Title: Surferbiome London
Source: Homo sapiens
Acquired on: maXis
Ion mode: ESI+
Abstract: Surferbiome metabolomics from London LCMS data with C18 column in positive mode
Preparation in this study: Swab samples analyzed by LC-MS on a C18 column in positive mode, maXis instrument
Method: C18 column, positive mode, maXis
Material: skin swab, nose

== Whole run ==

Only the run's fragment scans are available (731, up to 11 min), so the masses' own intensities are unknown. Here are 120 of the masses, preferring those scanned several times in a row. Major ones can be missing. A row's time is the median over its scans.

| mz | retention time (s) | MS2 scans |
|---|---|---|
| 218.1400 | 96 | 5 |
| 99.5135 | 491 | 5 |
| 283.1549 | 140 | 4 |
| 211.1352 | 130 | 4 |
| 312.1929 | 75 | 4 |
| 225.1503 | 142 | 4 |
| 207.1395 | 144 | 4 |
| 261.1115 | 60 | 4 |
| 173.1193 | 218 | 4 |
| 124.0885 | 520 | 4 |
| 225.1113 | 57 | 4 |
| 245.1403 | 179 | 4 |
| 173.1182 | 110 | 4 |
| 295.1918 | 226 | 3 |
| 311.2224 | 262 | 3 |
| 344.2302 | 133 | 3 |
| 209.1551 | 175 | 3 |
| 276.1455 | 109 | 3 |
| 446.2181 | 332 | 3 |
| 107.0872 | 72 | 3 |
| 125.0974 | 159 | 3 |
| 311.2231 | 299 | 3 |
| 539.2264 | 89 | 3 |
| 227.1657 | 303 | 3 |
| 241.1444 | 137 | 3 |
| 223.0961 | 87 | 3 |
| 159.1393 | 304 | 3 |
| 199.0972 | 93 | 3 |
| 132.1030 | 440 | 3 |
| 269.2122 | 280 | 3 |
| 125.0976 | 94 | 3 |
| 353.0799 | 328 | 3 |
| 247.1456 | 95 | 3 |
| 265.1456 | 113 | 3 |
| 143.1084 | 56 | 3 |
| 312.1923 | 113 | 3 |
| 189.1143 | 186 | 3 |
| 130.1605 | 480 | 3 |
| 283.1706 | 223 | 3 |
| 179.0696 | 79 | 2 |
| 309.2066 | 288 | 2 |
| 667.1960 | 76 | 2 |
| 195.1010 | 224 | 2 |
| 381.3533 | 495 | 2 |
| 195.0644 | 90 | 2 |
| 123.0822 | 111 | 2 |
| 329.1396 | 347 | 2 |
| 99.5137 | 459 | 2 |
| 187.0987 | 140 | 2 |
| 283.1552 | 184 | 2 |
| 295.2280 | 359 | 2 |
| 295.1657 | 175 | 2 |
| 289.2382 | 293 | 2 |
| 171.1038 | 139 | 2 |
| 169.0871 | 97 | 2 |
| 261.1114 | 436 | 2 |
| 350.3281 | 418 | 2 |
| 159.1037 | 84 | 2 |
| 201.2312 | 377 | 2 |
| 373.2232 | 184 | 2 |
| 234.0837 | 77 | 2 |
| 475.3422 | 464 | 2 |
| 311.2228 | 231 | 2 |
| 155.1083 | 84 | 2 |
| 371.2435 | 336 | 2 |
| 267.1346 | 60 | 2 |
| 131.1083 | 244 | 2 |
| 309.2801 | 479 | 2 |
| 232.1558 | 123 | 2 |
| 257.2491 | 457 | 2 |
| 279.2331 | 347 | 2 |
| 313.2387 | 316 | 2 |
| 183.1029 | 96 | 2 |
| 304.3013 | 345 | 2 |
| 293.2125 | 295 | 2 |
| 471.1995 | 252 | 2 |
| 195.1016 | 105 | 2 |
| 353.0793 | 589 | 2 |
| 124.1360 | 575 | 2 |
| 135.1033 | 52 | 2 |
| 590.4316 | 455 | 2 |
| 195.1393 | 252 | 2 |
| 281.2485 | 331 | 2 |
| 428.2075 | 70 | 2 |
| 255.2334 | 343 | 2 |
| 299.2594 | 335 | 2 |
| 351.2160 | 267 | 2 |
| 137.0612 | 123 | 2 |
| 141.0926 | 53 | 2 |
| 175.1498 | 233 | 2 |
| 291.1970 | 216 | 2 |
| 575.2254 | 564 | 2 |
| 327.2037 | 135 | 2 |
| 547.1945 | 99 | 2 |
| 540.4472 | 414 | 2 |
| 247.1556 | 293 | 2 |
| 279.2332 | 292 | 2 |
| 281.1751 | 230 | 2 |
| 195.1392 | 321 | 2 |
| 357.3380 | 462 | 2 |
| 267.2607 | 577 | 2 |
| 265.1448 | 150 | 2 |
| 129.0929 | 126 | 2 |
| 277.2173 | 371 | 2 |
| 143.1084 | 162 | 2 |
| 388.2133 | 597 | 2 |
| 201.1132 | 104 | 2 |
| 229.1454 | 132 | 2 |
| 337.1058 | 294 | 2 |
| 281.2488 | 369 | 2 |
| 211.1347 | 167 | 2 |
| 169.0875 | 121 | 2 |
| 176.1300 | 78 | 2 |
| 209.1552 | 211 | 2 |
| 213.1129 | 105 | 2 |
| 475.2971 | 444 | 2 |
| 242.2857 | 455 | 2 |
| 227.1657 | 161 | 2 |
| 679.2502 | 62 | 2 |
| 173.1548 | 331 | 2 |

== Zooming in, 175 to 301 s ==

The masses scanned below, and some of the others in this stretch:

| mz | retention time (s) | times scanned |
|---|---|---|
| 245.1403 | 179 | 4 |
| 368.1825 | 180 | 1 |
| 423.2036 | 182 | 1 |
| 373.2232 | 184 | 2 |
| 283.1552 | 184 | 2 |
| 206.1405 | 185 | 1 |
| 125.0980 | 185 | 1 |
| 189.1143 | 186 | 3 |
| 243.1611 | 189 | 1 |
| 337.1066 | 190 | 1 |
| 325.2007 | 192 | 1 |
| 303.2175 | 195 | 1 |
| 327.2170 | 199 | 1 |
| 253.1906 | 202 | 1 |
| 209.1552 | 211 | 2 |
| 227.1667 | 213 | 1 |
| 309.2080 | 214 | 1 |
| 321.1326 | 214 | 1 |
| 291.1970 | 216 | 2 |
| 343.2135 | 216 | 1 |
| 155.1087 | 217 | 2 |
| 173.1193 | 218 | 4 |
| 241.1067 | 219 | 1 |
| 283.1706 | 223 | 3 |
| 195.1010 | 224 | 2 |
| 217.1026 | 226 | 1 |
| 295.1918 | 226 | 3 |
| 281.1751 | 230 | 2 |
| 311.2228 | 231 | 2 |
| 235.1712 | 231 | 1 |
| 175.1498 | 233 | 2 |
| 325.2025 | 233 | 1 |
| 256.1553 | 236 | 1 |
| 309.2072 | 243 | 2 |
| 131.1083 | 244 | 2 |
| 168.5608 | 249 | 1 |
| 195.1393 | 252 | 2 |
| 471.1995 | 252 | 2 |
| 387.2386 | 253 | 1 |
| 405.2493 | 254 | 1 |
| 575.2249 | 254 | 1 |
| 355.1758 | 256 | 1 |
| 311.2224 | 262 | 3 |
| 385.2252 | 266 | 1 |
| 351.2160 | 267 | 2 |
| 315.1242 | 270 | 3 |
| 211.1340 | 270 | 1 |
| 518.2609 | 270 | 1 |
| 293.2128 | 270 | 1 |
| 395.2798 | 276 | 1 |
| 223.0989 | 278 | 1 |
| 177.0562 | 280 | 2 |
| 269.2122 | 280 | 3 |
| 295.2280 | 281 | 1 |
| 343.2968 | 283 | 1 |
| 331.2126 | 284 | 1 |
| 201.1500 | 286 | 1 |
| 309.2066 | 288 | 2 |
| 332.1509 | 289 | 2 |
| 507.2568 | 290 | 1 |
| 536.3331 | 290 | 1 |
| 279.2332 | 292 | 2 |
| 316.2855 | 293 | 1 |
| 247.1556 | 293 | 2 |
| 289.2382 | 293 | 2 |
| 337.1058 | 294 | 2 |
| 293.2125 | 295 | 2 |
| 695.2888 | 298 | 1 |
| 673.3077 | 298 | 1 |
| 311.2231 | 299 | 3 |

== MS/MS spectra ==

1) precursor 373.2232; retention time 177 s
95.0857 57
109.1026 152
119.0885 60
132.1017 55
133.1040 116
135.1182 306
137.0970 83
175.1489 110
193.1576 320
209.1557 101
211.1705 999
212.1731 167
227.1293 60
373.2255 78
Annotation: Tentative composition C19H33O7+. This scan alone may not settle the call.

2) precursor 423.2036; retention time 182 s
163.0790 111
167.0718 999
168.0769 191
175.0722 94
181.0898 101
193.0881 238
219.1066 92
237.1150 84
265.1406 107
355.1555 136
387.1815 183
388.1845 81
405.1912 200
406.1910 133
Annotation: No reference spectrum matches. No confident formula. Precursor loses H2O to 405.1912, 2 H2O to 387.1815.

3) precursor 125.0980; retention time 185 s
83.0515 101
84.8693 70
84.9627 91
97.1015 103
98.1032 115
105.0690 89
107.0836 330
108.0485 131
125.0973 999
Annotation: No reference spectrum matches. No confident formula. Precursor loses CO to 97.1015, C3H6 to 83.0515. Small ions: 97.1015 C7H13+.

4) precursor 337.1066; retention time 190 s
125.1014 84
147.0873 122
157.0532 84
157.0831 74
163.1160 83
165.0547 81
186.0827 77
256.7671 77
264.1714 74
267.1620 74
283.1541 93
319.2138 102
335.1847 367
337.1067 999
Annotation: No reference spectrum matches. No confident formula.

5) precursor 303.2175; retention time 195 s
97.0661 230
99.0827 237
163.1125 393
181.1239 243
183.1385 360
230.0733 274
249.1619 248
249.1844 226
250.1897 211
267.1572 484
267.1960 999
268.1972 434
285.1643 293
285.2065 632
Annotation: Tentative composition C16H31O5+. Some main peaks are unassigned, so the spectrum may be mixed.

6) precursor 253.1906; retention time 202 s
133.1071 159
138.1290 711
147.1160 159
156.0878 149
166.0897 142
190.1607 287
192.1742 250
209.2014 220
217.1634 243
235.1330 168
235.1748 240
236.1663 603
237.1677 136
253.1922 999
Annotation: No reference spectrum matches. No confident formula. Small ions: 147.1160 C11H15+.

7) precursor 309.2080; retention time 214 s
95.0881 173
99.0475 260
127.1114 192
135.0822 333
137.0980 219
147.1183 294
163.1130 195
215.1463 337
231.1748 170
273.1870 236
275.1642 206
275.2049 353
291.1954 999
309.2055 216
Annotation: Tentative composition C18H29O4+. This scan alone may not settle the call.

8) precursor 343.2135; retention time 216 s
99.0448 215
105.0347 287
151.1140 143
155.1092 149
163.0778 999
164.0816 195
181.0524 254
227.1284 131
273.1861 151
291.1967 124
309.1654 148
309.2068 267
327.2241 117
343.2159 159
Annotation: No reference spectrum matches. No confident formula.

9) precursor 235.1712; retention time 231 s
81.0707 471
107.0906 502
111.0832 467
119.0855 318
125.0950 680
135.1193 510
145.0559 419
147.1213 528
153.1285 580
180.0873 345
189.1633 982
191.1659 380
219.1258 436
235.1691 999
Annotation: Tentative composition C15H23O2+. This scan alone may not settle the call. Some main peaks are unassigned, so the spectrum may be mixed.

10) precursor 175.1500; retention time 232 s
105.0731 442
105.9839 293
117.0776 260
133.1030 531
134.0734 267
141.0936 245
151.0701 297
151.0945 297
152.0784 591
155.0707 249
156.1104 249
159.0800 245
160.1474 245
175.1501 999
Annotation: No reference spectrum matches. No confident formula. Precursor loses C3H6 to 133.1030.

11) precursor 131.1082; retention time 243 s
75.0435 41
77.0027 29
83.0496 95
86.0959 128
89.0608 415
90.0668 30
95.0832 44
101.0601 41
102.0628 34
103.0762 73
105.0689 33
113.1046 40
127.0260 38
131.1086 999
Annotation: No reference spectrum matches. No confident formula. Precursor loses C2H4 to 103.0762, C3H6 to 89.0608. Small ions: 101.0601 C5H9O2+.

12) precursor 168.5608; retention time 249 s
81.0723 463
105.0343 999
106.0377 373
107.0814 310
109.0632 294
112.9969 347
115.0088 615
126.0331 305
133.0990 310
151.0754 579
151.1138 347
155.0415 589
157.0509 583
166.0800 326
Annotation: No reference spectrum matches. No confident formula.

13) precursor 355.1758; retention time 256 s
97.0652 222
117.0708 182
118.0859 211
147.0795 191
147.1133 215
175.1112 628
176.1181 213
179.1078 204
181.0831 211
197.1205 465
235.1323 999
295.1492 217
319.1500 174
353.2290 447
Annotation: Tentative composition C18H27O7+. Some main peaks are unassigned, so the spectrum may be mixed.

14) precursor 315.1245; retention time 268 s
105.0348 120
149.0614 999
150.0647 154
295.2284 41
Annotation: Tentative composition C18H19O5+. This scan alone may not settle the call. Some main peaks are unassigned, so the spectrum may be mixed.

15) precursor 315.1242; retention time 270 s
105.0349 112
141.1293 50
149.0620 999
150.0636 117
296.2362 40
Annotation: Tentative composition C18H19O5+. This scan alone may not settle the call. Some main peaks are unassigned, so the spectrum may be mixed.

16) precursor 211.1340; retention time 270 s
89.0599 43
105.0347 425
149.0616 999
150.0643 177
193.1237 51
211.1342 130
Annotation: Ion formula C12H19O3+; adduct and structure open. This scan alone may not settle the call. Some main peaks are unassigned, so the spectrum may be mixed.

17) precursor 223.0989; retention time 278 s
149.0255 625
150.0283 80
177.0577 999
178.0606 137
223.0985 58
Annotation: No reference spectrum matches. Formula candidates: C9H19O4S+, score 0.26.

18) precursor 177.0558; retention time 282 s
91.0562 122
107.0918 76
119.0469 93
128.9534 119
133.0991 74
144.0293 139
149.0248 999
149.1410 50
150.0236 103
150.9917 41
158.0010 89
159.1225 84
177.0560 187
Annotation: Ion formula C10H9O3+; adduct and structure open. This scan alone may not settle the call.

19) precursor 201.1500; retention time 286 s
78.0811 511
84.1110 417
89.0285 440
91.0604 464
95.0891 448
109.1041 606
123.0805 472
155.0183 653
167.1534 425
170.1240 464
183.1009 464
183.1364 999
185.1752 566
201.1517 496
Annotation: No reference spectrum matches. No confident formula.

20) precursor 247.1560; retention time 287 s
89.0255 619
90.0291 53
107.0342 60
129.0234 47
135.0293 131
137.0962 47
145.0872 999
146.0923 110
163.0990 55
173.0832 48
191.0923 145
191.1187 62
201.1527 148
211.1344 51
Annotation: Tentative composition C12H23O5+. This scan alone may not settle the call.

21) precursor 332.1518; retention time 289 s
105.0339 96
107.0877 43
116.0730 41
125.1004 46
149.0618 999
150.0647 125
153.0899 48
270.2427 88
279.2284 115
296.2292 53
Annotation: Tentative composition C18H22NO5+. This scan alone may not settle the call. Some main peaks are unassigned, so the spectrum may be mixed.

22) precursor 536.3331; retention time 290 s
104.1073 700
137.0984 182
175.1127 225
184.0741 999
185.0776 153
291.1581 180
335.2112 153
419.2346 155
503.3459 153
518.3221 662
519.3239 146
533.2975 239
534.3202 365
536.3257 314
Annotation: Tentative composition C26H51NO8P+.

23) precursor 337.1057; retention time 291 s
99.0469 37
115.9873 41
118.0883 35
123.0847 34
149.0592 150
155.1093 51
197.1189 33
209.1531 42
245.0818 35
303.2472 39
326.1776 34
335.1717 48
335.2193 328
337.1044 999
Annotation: Tentative composition C18H18NaO5+. Another ion of the same compound would help confirm this.

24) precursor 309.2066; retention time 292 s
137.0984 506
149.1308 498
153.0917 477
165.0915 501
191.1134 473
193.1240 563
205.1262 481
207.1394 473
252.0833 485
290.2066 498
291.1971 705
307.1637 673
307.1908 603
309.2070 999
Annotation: Tentative composition C18H29O4+.

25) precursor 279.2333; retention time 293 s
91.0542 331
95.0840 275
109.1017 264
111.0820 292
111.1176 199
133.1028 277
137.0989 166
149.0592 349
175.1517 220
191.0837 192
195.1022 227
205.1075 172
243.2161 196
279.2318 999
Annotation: Tentative composition C18H31O2+. Some main peaks are unassigned, so the spectrum may be mixed.

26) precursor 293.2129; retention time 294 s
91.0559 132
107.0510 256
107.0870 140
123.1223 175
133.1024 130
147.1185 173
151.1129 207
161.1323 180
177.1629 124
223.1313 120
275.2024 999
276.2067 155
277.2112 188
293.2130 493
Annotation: Tentative composition C18H29O3+. This scan alone may not settle the call.

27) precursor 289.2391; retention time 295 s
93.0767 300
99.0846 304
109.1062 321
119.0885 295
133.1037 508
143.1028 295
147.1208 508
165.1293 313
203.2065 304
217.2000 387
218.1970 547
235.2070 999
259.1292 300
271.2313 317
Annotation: Tentative composition C16H33O4+. This scan alone may not settle the call. Some main peaks are unassigned, so the spectrum may be mixed.

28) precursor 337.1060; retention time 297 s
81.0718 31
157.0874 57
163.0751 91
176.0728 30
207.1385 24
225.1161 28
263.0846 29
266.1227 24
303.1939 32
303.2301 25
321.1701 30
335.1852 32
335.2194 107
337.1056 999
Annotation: Ion formula C18H18NaO5+; adduct and structure open. Another ion of the same compound would help confirm this.

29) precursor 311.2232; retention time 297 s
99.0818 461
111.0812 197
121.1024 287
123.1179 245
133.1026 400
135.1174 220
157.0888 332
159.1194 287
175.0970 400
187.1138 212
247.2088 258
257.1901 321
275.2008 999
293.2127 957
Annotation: Tentative composition C18H31O4+.

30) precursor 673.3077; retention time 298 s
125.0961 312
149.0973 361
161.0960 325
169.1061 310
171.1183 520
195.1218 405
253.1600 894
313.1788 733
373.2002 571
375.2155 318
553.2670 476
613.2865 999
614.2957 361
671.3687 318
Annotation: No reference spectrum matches. No confident formula. Small ions: 125.0961 C8H13O+.

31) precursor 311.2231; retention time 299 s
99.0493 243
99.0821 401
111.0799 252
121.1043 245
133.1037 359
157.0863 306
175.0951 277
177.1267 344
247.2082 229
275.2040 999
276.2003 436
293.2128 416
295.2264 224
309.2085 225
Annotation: Tentative composition C18H31O4+.

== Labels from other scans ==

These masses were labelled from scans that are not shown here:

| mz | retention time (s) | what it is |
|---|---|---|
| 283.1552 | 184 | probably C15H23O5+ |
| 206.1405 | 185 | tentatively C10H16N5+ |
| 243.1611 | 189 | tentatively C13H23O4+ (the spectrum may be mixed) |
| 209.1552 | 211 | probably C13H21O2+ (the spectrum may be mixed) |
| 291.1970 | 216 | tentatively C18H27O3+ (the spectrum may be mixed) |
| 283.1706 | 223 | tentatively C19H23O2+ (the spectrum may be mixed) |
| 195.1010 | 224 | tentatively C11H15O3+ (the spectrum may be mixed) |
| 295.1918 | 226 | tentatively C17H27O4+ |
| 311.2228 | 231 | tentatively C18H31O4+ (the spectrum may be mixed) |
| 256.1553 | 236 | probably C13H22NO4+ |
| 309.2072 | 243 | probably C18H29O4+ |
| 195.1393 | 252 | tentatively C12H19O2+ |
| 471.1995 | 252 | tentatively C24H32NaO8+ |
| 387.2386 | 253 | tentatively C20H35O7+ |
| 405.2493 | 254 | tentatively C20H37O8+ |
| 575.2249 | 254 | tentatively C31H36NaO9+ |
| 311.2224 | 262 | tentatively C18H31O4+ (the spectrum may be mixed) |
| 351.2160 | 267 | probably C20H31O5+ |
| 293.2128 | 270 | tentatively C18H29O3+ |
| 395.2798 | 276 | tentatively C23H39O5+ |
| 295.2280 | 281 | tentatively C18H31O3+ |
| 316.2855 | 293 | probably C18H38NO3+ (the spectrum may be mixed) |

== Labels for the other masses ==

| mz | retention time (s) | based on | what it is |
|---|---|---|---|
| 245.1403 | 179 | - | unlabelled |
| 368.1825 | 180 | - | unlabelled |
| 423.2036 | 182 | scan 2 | unlabelled |
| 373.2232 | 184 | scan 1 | tentatively C19H33O7+ |
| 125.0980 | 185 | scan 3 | unlabelled |
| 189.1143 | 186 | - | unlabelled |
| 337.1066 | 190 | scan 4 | unlabelled |
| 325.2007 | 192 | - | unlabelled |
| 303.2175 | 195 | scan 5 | tentatively C16H31O5+ (the spectrum may be mixed) |
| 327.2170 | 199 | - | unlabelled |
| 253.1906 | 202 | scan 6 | unlabelled |
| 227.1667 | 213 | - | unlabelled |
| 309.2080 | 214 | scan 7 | tentatively C18H29O4+ |
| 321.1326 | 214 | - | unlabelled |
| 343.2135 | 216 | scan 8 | unlabelled |
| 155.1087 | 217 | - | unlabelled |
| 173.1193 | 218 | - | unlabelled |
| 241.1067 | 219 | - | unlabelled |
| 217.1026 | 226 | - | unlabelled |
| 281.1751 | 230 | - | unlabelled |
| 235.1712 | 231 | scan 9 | tentatively C15H23O2+ (the spectrum may be mixed) |
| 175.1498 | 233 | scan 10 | unlabelled |
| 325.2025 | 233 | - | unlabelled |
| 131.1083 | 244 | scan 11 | unlabelled |
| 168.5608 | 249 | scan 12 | unlabelled |
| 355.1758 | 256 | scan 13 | tentatively C18H27O7+ (the spectrum may be mixed) |
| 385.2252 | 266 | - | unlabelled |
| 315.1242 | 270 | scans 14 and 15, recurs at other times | tentatively C18H19O5+ (the spectrum may be mixed) (perhaps background, or a peak's tail) |
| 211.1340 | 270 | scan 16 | probably C12H19O3+ (the spectrum may be mixed) |
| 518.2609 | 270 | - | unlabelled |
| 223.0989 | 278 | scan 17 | unlabelled |
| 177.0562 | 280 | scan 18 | probably C10H9O3+ |
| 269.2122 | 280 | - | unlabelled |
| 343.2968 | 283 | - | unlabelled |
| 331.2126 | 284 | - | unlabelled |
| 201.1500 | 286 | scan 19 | unlabelled |
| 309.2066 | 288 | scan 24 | tentatively C18H29O4+ |
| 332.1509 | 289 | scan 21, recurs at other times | tentatively C18H22NO5+ (the spectrum may be mixed) (perhaps background, or a peak's tail) |
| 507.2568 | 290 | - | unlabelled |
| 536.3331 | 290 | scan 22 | tentatively C26H51NO8P+ |
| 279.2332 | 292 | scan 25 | tentatively C18H31O2+ (the spectrum may be mixed) |
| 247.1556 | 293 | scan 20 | tentatively C12H23O5+ |
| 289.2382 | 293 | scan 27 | tentatively C16H33O4+ (the spectrum may be mixed) |
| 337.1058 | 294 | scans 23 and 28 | tentatively C18H18NaO5+ |
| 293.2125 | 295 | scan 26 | tentatively C18H29O3+ |
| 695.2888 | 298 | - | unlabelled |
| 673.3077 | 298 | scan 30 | unlabelled |
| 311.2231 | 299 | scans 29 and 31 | tentatively C18H31O4+ |